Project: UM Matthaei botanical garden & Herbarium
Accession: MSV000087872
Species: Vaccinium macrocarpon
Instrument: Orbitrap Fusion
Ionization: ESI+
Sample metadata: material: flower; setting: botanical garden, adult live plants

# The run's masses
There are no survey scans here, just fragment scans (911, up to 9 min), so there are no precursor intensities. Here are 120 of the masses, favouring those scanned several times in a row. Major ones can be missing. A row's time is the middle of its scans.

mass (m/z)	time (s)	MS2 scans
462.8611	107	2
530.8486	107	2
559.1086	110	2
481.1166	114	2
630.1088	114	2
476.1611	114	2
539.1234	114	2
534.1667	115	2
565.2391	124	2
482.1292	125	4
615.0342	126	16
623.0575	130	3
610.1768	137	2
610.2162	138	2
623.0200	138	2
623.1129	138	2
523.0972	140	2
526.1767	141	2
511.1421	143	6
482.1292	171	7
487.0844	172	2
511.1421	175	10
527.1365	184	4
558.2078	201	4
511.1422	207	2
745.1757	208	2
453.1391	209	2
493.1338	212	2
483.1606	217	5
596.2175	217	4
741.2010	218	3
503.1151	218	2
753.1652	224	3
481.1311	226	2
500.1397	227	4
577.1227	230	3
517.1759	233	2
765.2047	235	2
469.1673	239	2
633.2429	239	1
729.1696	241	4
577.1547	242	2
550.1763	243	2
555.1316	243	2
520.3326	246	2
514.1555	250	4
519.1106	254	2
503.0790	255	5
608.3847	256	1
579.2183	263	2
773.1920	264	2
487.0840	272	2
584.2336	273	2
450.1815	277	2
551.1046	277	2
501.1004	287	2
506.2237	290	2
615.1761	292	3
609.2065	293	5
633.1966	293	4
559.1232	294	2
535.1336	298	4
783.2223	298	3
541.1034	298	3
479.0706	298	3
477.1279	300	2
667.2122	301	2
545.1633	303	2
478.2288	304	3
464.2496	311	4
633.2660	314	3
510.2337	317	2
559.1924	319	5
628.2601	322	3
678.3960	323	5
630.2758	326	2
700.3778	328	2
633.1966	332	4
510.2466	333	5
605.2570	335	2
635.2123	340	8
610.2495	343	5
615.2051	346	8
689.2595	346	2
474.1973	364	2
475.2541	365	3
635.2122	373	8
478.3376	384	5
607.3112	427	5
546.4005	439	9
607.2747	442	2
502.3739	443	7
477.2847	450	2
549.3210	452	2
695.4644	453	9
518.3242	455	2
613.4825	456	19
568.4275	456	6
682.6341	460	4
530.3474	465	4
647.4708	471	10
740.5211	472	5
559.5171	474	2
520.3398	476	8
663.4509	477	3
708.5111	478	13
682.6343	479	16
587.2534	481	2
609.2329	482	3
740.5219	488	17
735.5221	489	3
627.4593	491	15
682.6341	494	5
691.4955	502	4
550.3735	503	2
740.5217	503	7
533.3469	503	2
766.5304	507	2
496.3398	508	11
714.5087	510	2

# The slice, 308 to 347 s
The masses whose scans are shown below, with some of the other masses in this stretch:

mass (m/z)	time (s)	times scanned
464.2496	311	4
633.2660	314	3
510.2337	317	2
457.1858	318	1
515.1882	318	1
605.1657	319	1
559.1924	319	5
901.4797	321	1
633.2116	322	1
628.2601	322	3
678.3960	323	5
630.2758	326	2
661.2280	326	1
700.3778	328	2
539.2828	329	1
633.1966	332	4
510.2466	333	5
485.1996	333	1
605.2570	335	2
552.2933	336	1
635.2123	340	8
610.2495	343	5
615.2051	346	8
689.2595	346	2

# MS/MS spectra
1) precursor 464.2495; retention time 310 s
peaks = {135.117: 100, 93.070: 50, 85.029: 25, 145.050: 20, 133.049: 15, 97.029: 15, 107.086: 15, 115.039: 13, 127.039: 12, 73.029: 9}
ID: Ion C21H38NO10+, likely [M+NH4]+ of C21H34O10; structure open. (p = 0.98). Class: Prenol lipids.
Possible structures for C21H34O10 [M+NH4]+ (probability):
  CC1(C)C2CC=C(COC3OC(COC4OCC(O)(CO)C4O)C(O)C(O)C3O)C1C2 0.07
  CC1(C)C2CC=C(COC3OC(COC4OC(CO)C(O)C4O)C(O)C(O)C3O)C1C2 0.06
  CC1(C)C2C=C(COC3OC(COC4OCC(O)(CO)C4O)C(O)C(O)C3O)CC1C2 0.06
  CC1(C)C2CC=C(COC3OC(COC4OCC(O)C(O)C4O)C(O)C(O)C3O)C1C2 0.05
  not listed 0.76
Annotated peaks:
  73.029 = C3H5O2+
  85.029 = C4H5O2+
  93.070 = C7H9+
  97.029 = C5H5O2+
  107.086 = C8H11+
  115.039 = C5H7O3+
  127.039 = C6H7O3+
  133.049 = C5H9O4+
  135.117 = C10H15+
  145.050 = C6H9O4+

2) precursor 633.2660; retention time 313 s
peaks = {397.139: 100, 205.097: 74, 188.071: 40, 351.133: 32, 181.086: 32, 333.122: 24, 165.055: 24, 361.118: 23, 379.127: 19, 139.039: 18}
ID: By mass alone: 139.039 C7H7O3+.

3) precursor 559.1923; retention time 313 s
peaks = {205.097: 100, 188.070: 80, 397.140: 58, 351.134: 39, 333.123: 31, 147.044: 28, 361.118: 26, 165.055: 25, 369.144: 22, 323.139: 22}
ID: Ion C27H31N2O11+, likely [M+H]+ of C27H30N2O11; structure open. (p = 0.78).
Possible structures for C27H30N2O11 [M+H]+ (probability):
  O=CC1=CCC2C(C(=O)NC(Cc3c[nH]c4ccccc34)C(=O)O)=COC(OC3OC(CO)C(O)C(O)C3O)C12 (in silico) 0.16
  not listed 0.84
Annotated peaks:
  147.044 = C9H7O2+
  165.055 = C9H9O3+
  188.070 = C11H10NO2+
  205.097 = C11H13N2O2+
  323.139 = C19H19N2O3+
  333.123 = C20H17N2O3+
  351.134 = C20H19N2O4+
  361.118 = C21H17N2O4+ (C6H14O7 lost)
  369.144 = C20H21N2O5+ (C7H10O6 lost)
  397.140 = C21H21N2O6+ (C6H10O5 lost)

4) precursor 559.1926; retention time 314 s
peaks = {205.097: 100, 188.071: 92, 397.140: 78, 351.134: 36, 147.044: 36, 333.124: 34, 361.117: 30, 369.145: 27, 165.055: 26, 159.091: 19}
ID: Ion C27H31N2O11+, likely [M+H]+ of C27H30N2O11; structure open. (p = 0.78).
Possible structures for C27H30N2O11 [M+H]+ (probability):
  O=CC1=CCC2C(C(=O)NC(Cc3c[nH]c4ccccc34)C(=O)O)=COC(OC3OC(CO)C(O)C(O)C3O)C12 (in silico) 0.16
  not listed 0.84
Annotated peaks:
  147.044 = C9H7O2+
  159.091 = C10H11N2+
  165.055 = C9H9O3+
  188.071 = C11H10NO2+
  205.097 = C11H13N2O2+
  333.124 = C20H17N2O3+
  351.134 = C20H19N2O4+
  361.117 = C18H19NO7+•
  369.145 = C20H21N2O5+ (C7H10O6 lost)
  397.140 = C21H21N2O6+ (C6H10O5 lost)

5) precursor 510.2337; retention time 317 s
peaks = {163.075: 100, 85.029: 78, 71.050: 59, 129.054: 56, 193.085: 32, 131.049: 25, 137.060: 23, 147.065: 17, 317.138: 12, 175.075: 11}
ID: Ion C25H36NO10+, likely [M+NH4]+ of C25H32O10; structure open. (p = 0.99).
Possible structures for C25H32O10 [M+NH4]+ (probability):
  Massonianoside B, COc1cc(C2Oc3c(O)cc(CCCO)cc3C2CO)ccc1OC1OC(C)C(O)C(O)C1O 0.16
  COc1cc(C2Oc3cc(CCCO)ccc3OC2COC2OC(C)C(O)C(O)C2O)ccc1O 0.05
  not listed 0.79
Annotated peaks:
  71.050 = C4H7O+
  85.029 = C4H5O2+
  129.054 = C6H9O3+
  131.049 = C9H7O+
  137.060 = C8H9O2+
  147.065 = C6H11O4+
  163.075 = C10H11O2+
  175.075 = C11H11O2+
  193.085 = C11H13O3+
  317.138 = C18H21O5+ (C7H15NO5 lost)

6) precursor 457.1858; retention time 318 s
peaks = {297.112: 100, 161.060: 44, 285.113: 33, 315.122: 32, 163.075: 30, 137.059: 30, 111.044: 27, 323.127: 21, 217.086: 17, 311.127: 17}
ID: Appears at about the same time as scan 5, and the two masses fit one molecule, C25H32O10, as [M+NH4]+ there and [M+H-2H2O]+ here. That would make the ion C25H29O8+.
Annotated peaks:
  111.044 = C6H7O2+
  137.059 = C8H9O2+
  161.060 = C10H9O2+
  163.075 = C10H11O2+
  217.086 = C13H13O3+
  285.113 = C17H17O4+ (C8H12O4 lost)
  297.112 = C18H17O4+ (C7H12O4 lost)
  311.127 = C19H19O4+ (C6H10O4 lost)
  315.122 = C18H19O5+ (C7H10O3 lost)
  323.127 = C20H19O4+ (C5H10O4 lost)

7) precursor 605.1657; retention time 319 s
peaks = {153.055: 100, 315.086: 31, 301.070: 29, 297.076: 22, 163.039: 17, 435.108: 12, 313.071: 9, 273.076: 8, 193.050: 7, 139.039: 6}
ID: Ion C32H29O12+, likely [M+H]+ of C32H28O12; structure open. (p = 0.88). Class: Flavonoids.
Annotated peaks:
  139.039 = C7H7O3+
  153.055 = C8H9O3+
  163.039 = C9H7O3+
  193.050 = C10H9O4+
  273.076 = C15H13O5+
  297.076 = C17H13O5+
  313.071 = C17H13O6+
  315.086 = C17H15O6+
  435.108 = C24H19O8+ (C8H10O4 lost)

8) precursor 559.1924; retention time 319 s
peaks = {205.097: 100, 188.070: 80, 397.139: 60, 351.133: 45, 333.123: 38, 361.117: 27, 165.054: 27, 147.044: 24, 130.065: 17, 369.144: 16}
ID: Ion C27H31N2O11+, likely [M+H]+ of C27H30N2O11; structure open. (p = 0.78).
Possible structures for C27H30N2O11 [M+H]+ (probability):
  O=CC1=CCC2C(C(=O)NC(Cc3c[nH]c4ccccc34)C(=O)O)=COC(OC3OC(CO)C(O)C(O)C3O)C12 (in silico) 0.16
  not listed 0.84
Annotated peaks:
  130.065 = C9H8N+
  147.044 = C9H7O2+
  165.054 = C9H9O3+
  188.070 = C11H10NO2+
  205.097 = C11H13N2O2+
  333.123 = C20H17N2O3+
  351.133 = C17H21NO7+•
  361.117 = C21H17N2O4+ (C6H14O7 lost)
  369.144 = C20H21N2O5+ (C7H10O6 lost)
  397.139 = C21H21N2O6+ (C6H10O5 lost)

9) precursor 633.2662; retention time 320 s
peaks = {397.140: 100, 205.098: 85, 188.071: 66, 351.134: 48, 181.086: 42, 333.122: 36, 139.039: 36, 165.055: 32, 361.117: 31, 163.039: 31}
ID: By mass alone: 139.039 C7H7O3+.

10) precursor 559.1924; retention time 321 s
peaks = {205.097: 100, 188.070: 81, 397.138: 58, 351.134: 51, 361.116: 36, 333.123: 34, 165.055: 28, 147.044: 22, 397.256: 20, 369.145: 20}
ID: Ion C27H31N2O11+, likely [M+H]+ of C27H30N2O11; structure open. (p = 0.78).
Possible structures for C27H30N2O11 [M+H]+ (probability):
  O=CC1=CCC2C(C(=O)NC(Cc3c[nH]c4ccccc34)C(=O)O)=COC(OC3OC(CO)C(O)C(O)C3O)C12 (in silico) 0.16
  not listed 0.84
Annotated peaks:
  147.044 = C9H7O2+
  165.055 = C9H9O3+
  188.070 = C11H10NO2+
  205.097 = C11H13N2O2+
  333.123 = C20H17N2O3+
  351.134 = C20H19N2O4+
  361.116 = C18H19NO7+•
  369.145 = C20H21N2O5+ (C7H10O6 lost)
  397.138 = C18H23NO9+•

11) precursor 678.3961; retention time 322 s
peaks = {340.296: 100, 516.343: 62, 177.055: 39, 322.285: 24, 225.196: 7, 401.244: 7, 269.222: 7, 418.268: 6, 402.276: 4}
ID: Neutral losses: C6H10O5 to 516.343. Candidate ion formulas, none certain: C35H56N3O10+ 0.09.

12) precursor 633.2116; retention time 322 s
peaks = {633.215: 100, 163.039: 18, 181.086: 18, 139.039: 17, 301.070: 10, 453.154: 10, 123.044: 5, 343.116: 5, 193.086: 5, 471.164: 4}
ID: Candidate ion formulas, none certain: C24H38N2NaO16+ 0.55. The first would be C24H38N2O16 as [M+Na]+. Assuming C24H38N2NaO16+: peaks explained: 343.116 C17H20NaO6+, 301.070 C16H13O6+, 193.086 C11H13O3+, 181.086 C10H13O3+, 163.039 C9H7O3+, 139.039 C7H7O3+, 123.044 C7H7O2+.

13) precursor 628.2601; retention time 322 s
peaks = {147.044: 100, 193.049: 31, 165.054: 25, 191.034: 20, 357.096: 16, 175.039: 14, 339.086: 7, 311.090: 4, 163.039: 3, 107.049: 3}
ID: Ion C29H42NO14+, likely [M+NH4]+ of C29H38O14; structure open. (p = 0.91).
Annotated peaks:
  147.044 = C9H7O2+
  165.054 = C9H9O3+
  175.039 = C10H7O3+
  191.034 = C10H7O4+
  193.049 = C10H9O4+
  339.086 = C19H15O6+

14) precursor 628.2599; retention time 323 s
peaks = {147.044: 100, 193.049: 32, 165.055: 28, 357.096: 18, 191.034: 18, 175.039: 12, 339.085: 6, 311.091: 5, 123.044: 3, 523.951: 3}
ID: Ion C29H42NO14+, likely [M+NH4]+ of C29H38O14; structure open. (p = 0.91). Class: Prenol lipids.
Annotated peaks:
  147.044 = C9H7O2+
  165.055 = C9H9O3+
  175.039 = C10H7O3+
  191.034 = C10H7O4+
  193.049 = C10H9O4+

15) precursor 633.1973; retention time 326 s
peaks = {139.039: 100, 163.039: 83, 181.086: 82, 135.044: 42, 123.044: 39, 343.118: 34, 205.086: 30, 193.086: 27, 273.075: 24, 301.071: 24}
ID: Ion C34H33O12+, likely [M+H]+ of C34H32O12; structure open. (p = 0.94).
Annotated peaks:
  123.044 = C7H7O2+
  135.044 = C8H7O2+
  139.039 = C7H7O3+
  163.039 = C9H7O3+
  181.086 = C10H13O3+
  193.086 = C11H13O3+
  205.086 = C12H13O3+
  301.071 = C16H13O6+
  343.118 = C19H19O6+

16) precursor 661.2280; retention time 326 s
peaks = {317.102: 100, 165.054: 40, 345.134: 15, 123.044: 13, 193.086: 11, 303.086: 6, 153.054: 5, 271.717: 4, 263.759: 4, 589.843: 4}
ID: Best ion formula, uncertain: C36H37O12+. This ion alone may not settle the call. (p = 0.73).
Annotated peaks:
  123.044 = C7H7O2+
  153.054 = C8H9O3+
  165.054 = C9H9O3+
  193.086 = C11H13O3+
  303.086 = C16H15O6+
  317.102 = C17H17O6+
  345.134 = C19H21O6+

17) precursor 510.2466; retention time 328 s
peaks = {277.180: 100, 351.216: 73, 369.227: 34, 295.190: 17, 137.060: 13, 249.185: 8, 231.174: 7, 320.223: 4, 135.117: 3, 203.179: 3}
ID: Candidate ion formulas, none certain: C27H37NNaO7+ 0.16.

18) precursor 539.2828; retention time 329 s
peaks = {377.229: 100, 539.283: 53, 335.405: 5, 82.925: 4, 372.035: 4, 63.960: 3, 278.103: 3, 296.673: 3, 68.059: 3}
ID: Best ion formula, uncertain: C26H44NaO10+. (p = 0.83).
Annotated peaks:
  377.229 = C20H34NaO5+ (C6H10O5 lost)
  539.283 = C26H44NaO10+ (precursor)

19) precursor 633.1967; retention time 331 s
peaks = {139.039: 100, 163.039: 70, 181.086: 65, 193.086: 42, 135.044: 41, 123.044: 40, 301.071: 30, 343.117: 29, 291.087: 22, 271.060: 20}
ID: Ion C34H33O12+, likely [M+H]+ of C34H32O12; structure open. (p = 0.93).
Annotated peaks:
  123.044 = C7H7O2+
  135.044 = C8H7O2+
  139.039 = C7H7O3+
  163.039 = C9H7O3+
  181.086 = C10H13O3+
  193.086 = C11H13O3+
  271.060 = C15H11O5+
  291.087 = C15H15O6+
  301.071 = C16H13O6+
  343.117 = C19H19O6+

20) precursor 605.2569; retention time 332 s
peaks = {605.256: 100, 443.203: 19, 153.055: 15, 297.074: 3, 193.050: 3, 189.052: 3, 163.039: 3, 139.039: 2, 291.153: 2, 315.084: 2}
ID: Best ion formula, uncertain: C29H42NaO12+. (p = 0.82).
Annotated peaks:
  139.039 = C7H7O3+
  153.055 = C8H9O3+
  163.039 = C9H7O3+
  189.052 = C9H10NaO3+
  193.050 = C10H9O4+
  297.074 = C15H14NaO5+
  315.084 = C15H16NaO6+
  605.256 = C29H42NaO12+ (precursor)

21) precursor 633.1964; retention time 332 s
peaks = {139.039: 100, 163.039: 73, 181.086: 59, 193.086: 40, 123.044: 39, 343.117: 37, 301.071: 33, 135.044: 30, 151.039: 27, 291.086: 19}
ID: Ion C34H33O12+, likely [M+H]+ of C34H32O12; structure open. (p = 0.93).
Annotated peaks:
  123.044 = C7H7O2+
  135.044 = C8H7O2+
  139.039 = C7H7O3+
  151.039 = C8H7O3+
  163.039 = C9H7O3+
  181.086 = C10H13O3+
  193.086 = C11H13O3+
  291.086 = C15H15O6+
  301.071 = C16H13O6+
  343.117 = C19H19O6+

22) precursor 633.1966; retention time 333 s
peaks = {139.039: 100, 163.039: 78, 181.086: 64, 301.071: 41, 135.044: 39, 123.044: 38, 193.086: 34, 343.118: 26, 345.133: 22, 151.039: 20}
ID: Ion C34H33O12+, likely [M+H]+ of C34H32O12; structure open. (p = 0.94).
Annotated peaks:
  123.044 = C7H7O2+
  135.044 = C8H7O2+
  139.039 = C7H7O3+
  151.039 = C8H7O3+
  163.039 = C9H7O3+
  181.086 = C10H13O3+
  193.086 = C11H13O3+
  301.071 = C16H13O6+
  343.118 = C19H19O6+
  345.133 = C19H21O6+

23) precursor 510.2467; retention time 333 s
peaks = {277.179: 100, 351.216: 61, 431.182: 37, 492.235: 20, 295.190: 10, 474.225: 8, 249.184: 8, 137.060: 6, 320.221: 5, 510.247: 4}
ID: Candidate ion formulas, none certain: C27H37NNaO7+ 0.81. The first would be C27H37NO7 as [M+Na]+. Assuming C27H37NNaO7+: assigned product ions: 492.235 C27H35NNaO6+, 351.216 C20H31O5+, 320.221 C19H30NO3+, 295.190 C17H27O4+, 277.179 C17H25O3+, 249.184 C16H25O2+, 137.060 C8H9O2+.

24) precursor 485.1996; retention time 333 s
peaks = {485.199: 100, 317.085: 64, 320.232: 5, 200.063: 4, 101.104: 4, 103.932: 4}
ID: Best ion formula, uncertain: C21H34NaO11+. (p = 0.81).
Annotated peaks:
  317.085 = C11H18NaO9+ (C10H16O2 lost)
  485.199 = C21H34NaO11+ (precursor)

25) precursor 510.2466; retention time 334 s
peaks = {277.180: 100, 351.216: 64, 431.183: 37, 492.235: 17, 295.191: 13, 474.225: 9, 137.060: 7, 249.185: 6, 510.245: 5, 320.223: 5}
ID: Candidate ion formulas, none certain: C27H37NNaO7+ 0.66; C24H41KNO8+ 0.31. The first would be C27H37NO7 as [M+Na]+. Assuming C27H37NNaO7+: fragments: 492.235 C27H35NNaO6+, 351.216 C20H31O5+, 320.223 C19H30NO3+, 295.191 C17H27O4+, 277.180 C17H25O3+, 249.185 C16H25O2+, 137.060 C8H9O2+.

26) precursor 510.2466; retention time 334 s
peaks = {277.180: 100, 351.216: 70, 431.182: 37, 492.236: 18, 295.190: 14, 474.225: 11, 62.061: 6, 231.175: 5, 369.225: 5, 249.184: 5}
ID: Ion C27H37NNaO7+; neutral C27H37NO7, RDBE 10; structure open.
Annotated peaks:
  62.061 = C2H8NO+
  231.175 = C16H23O+
  249.184 = C14H26NaO2+
  277.180 = C17H25O3+
  295.190 = C17H27O4+
  492.236 = C27H35NNaO6+ (H2O lost)

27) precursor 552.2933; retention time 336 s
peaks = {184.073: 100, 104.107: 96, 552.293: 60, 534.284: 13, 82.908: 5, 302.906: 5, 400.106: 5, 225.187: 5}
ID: Neutral losses: H2O to 534.284. By mass alone: 104.107 C5H14NO+. Possible markers: 104.107 (choline). Candidate ion formulas, none certain: C25H47NO10P+ 0.47; C30H43NNaO7+ 0.27; C32H42NO7+ 0.23.

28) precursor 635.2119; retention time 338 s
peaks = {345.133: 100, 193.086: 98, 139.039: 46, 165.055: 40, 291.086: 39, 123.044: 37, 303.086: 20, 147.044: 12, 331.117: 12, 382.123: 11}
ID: Ion C34H35O12+, likely [M+H]+ of C34H34O12; structure open. (p = 0.97). Class: Flavonoids.
Annotated peaks:
  123.044 = C7H7O2+
  139.039 = C7H7O3+
  147.044 = C9H7O2+
  165.055 = C9H9O3+
  193.086 = C11H13O3+
  291.086 = C15H15O6+
  303.086 = C16H15O6+
  331.117 = C18H19O6+
  345.133 = C19H21O6+

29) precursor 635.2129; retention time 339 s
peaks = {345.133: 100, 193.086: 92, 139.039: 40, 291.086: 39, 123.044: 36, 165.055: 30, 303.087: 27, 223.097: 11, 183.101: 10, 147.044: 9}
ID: Ion C34H35O12+, likely [M+H]+ of C34H34O12; structure open. (p = 0.99). Class: Flavonoids.
Annotated peaks:
  123.044 = C7H7O2+
  139.039 = C7H7O3+
  147.044 = C9H7O2+
  165.055 = C9H9O3+
  183.101 = C10H15O3+
  193.086 = C11H13O3+
  223.097 = C12H15O4+
  291.086 = C15H15O6+
  303.087 = C16H15O6+
  345.133 = C19H21O6+

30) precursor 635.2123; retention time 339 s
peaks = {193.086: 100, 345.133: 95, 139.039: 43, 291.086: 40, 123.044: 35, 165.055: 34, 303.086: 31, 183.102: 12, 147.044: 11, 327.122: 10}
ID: Ion C34H35O12+, likely [M+H]+ of C34H34O12; structure open. (p = 0.99).
Annotated peaks:
  123.044 = C7H7O2+
  139.039 = C7H7O3+
  147.044 = C9H7O2+
  165.055 = C9H9O3+
  183.102 = C10H15O3+
  193.086 = C11H13O3+
  291.086 = C15H15O6+
  303.086 = C16H15O6+
  327.122 = C19H19O5+
  345.133 = C19H21O6+

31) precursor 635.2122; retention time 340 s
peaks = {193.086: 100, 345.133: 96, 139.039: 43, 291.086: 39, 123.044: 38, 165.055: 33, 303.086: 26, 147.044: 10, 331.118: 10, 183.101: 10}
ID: Ion C34H35O12+, likely [M+H]+ of C34H34O12; structure open. (p = 0.98). Class: Flavonoids.
Annotated peaks:
  123.044 = C7H7O2+
  139.039 = C7H7O3+
  147.044 = C9H7O2+
  165.055 = C9H9O3+
  183.101 = C10H15O3+
  193.086 = C11H13O3+
  291.086 = C15H15O6+
  303.086 = C16H15O6+
  331.118 = C18H19O6+
  345.133 = C19H21O6+

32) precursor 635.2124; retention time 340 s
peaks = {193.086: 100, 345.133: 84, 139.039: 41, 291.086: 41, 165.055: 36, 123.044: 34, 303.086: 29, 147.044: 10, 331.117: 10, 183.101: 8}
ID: Ion C34H35O12+, likely [M+H]+ of C34H34O12; structure open. (p = 0.99). Class: Flavonoids.
Annotated peaks:
  123.044 = C7H7O2+
  139.039 = C7H7O3+
  147.044 = C9H7O2+
  165.055 = C9H9O3+
  183.101 = C10H15O3+
  193.086 = C11H13O3+
  291.086 = C15H15O6+
  303.086 = C16H15O6+
  331.117 = C18H19O6+
  345.133 = C19H21O6+

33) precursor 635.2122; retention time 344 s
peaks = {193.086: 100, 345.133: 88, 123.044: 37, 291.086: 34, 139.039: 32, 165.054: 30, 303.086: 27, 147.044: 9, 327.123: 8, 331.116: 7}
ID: Ion C34H35O12+, likely [M+H]+ of C34H34O12; structure open. (p = 0.99). Class: Flavonoids.
Annotated peaks:
  123.044 = C7H7O2+
  139.039 = C7H7O3+
  147.044 = C9H7O2+
  165.054 = C9H9O3+
  193.086 = C11H13O3+
  291.086 = C15H15O6+
  303.086 = C16H15O6+
  327.123 = C19H19O5+
  345.133 = C19H21O6+

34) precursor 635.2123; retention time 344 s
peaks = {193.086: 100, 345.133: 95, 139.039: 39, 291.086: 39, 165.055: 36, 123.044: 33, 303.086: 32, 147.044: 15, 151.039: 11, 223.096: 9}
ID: Ion C34H35O12+, likely [M+H]+ of C34H34O12; structure open. (p = 0.99).
Annotated peaks:
  123.044 = C7H7O2+
  139.039 = C7H7O3+
  147.044 = C9H7O2+
  151.039 = C8H7O3+
  165.055 = C9H9O3+
  193.086 = C11H13O3+
  223.096 = C12H15O4+
  291.086 = C15H15O6+
  303.086 = C16H15O6+
  345.133 = C19H21O6+

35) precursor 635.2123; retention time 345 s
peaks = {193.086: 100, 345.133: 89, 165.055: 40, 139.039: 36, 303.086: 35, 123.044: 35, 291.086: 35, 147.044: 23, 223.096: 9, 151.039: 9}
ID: Ion C34H35O12+, likely [M+H]+ of C34H34O12; structure open. (p = 0.99). Class: Flavonoids.
Annotated peaks:
  123.044 = C7H7O2+
  139.039 = C7H7O3+
  147.044 = C9H7O2+
  151.039 = C8H7O3+
  165.055 = C9H9O3+
  193.086 = C11H13O3+
  223.096 = C12H15O4+
  291.086 = C15H15O6+
  303.086 = C16H15O6+
  345.133 = C19H21O6+

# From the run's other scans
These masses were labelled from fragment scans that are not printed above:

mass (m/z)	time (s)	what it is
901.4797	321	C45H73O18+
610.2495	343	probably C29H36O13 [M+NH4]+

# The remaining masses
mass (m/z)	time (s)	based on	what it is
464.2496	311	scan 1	probably C21H34O10 [M+NH4]+
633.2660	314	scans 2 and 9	unknown
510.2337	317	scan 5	probably C25H32O10 [M+NH4]+
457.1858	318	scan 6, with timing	probably [M+H-2H2O]+ of the molecule that gives 510.2337 (C25H32O10)
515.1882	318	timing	probably [M+Na]+ of the molecule that gives 510.2337 (C25H32O10)
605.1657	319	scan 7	probably C32H28O12 [M+H]+
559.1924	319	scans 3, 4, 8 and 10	probably C27H30N2O11 [M+H]+
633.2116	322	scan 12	unknown
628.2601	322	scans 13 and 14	probably C29H38O14 [M+NH4]+
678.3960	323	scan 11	unknown
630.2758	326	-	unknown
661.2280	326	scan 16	tentatively C36H37O12+
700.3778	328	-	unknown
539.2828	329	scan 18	tentatively C26H44NaO10+
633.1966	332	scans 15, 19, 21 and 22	probably C34H32O12 [M+H]+
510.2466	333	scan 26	C27H37NNaO7+
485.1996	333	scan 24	tentatively C21H34NaO11+
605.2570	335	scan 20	tentatively C29H42NaO12+
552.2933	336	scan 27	unknown
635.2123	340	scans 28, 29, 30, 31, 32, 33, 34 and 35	probably C34H34O12 [M+H]+
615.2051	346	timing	probably [M+Na]+ of the molecule that gives 610.2495 (C29H36O13)
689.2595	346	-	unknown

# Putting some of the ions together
- At 317 s, 3 masses probably come from one molecule, C25H32O10: 510.2337 [M+NH4]+, 515.1882 [M+Na]+ and 457.1858 [M+H-2H2O]+.
- At 343 s, 2 masses probably come from one molecule, C29H36O13: 610.2495 [M+NH4]+ and 615.2051 [M+Na]+.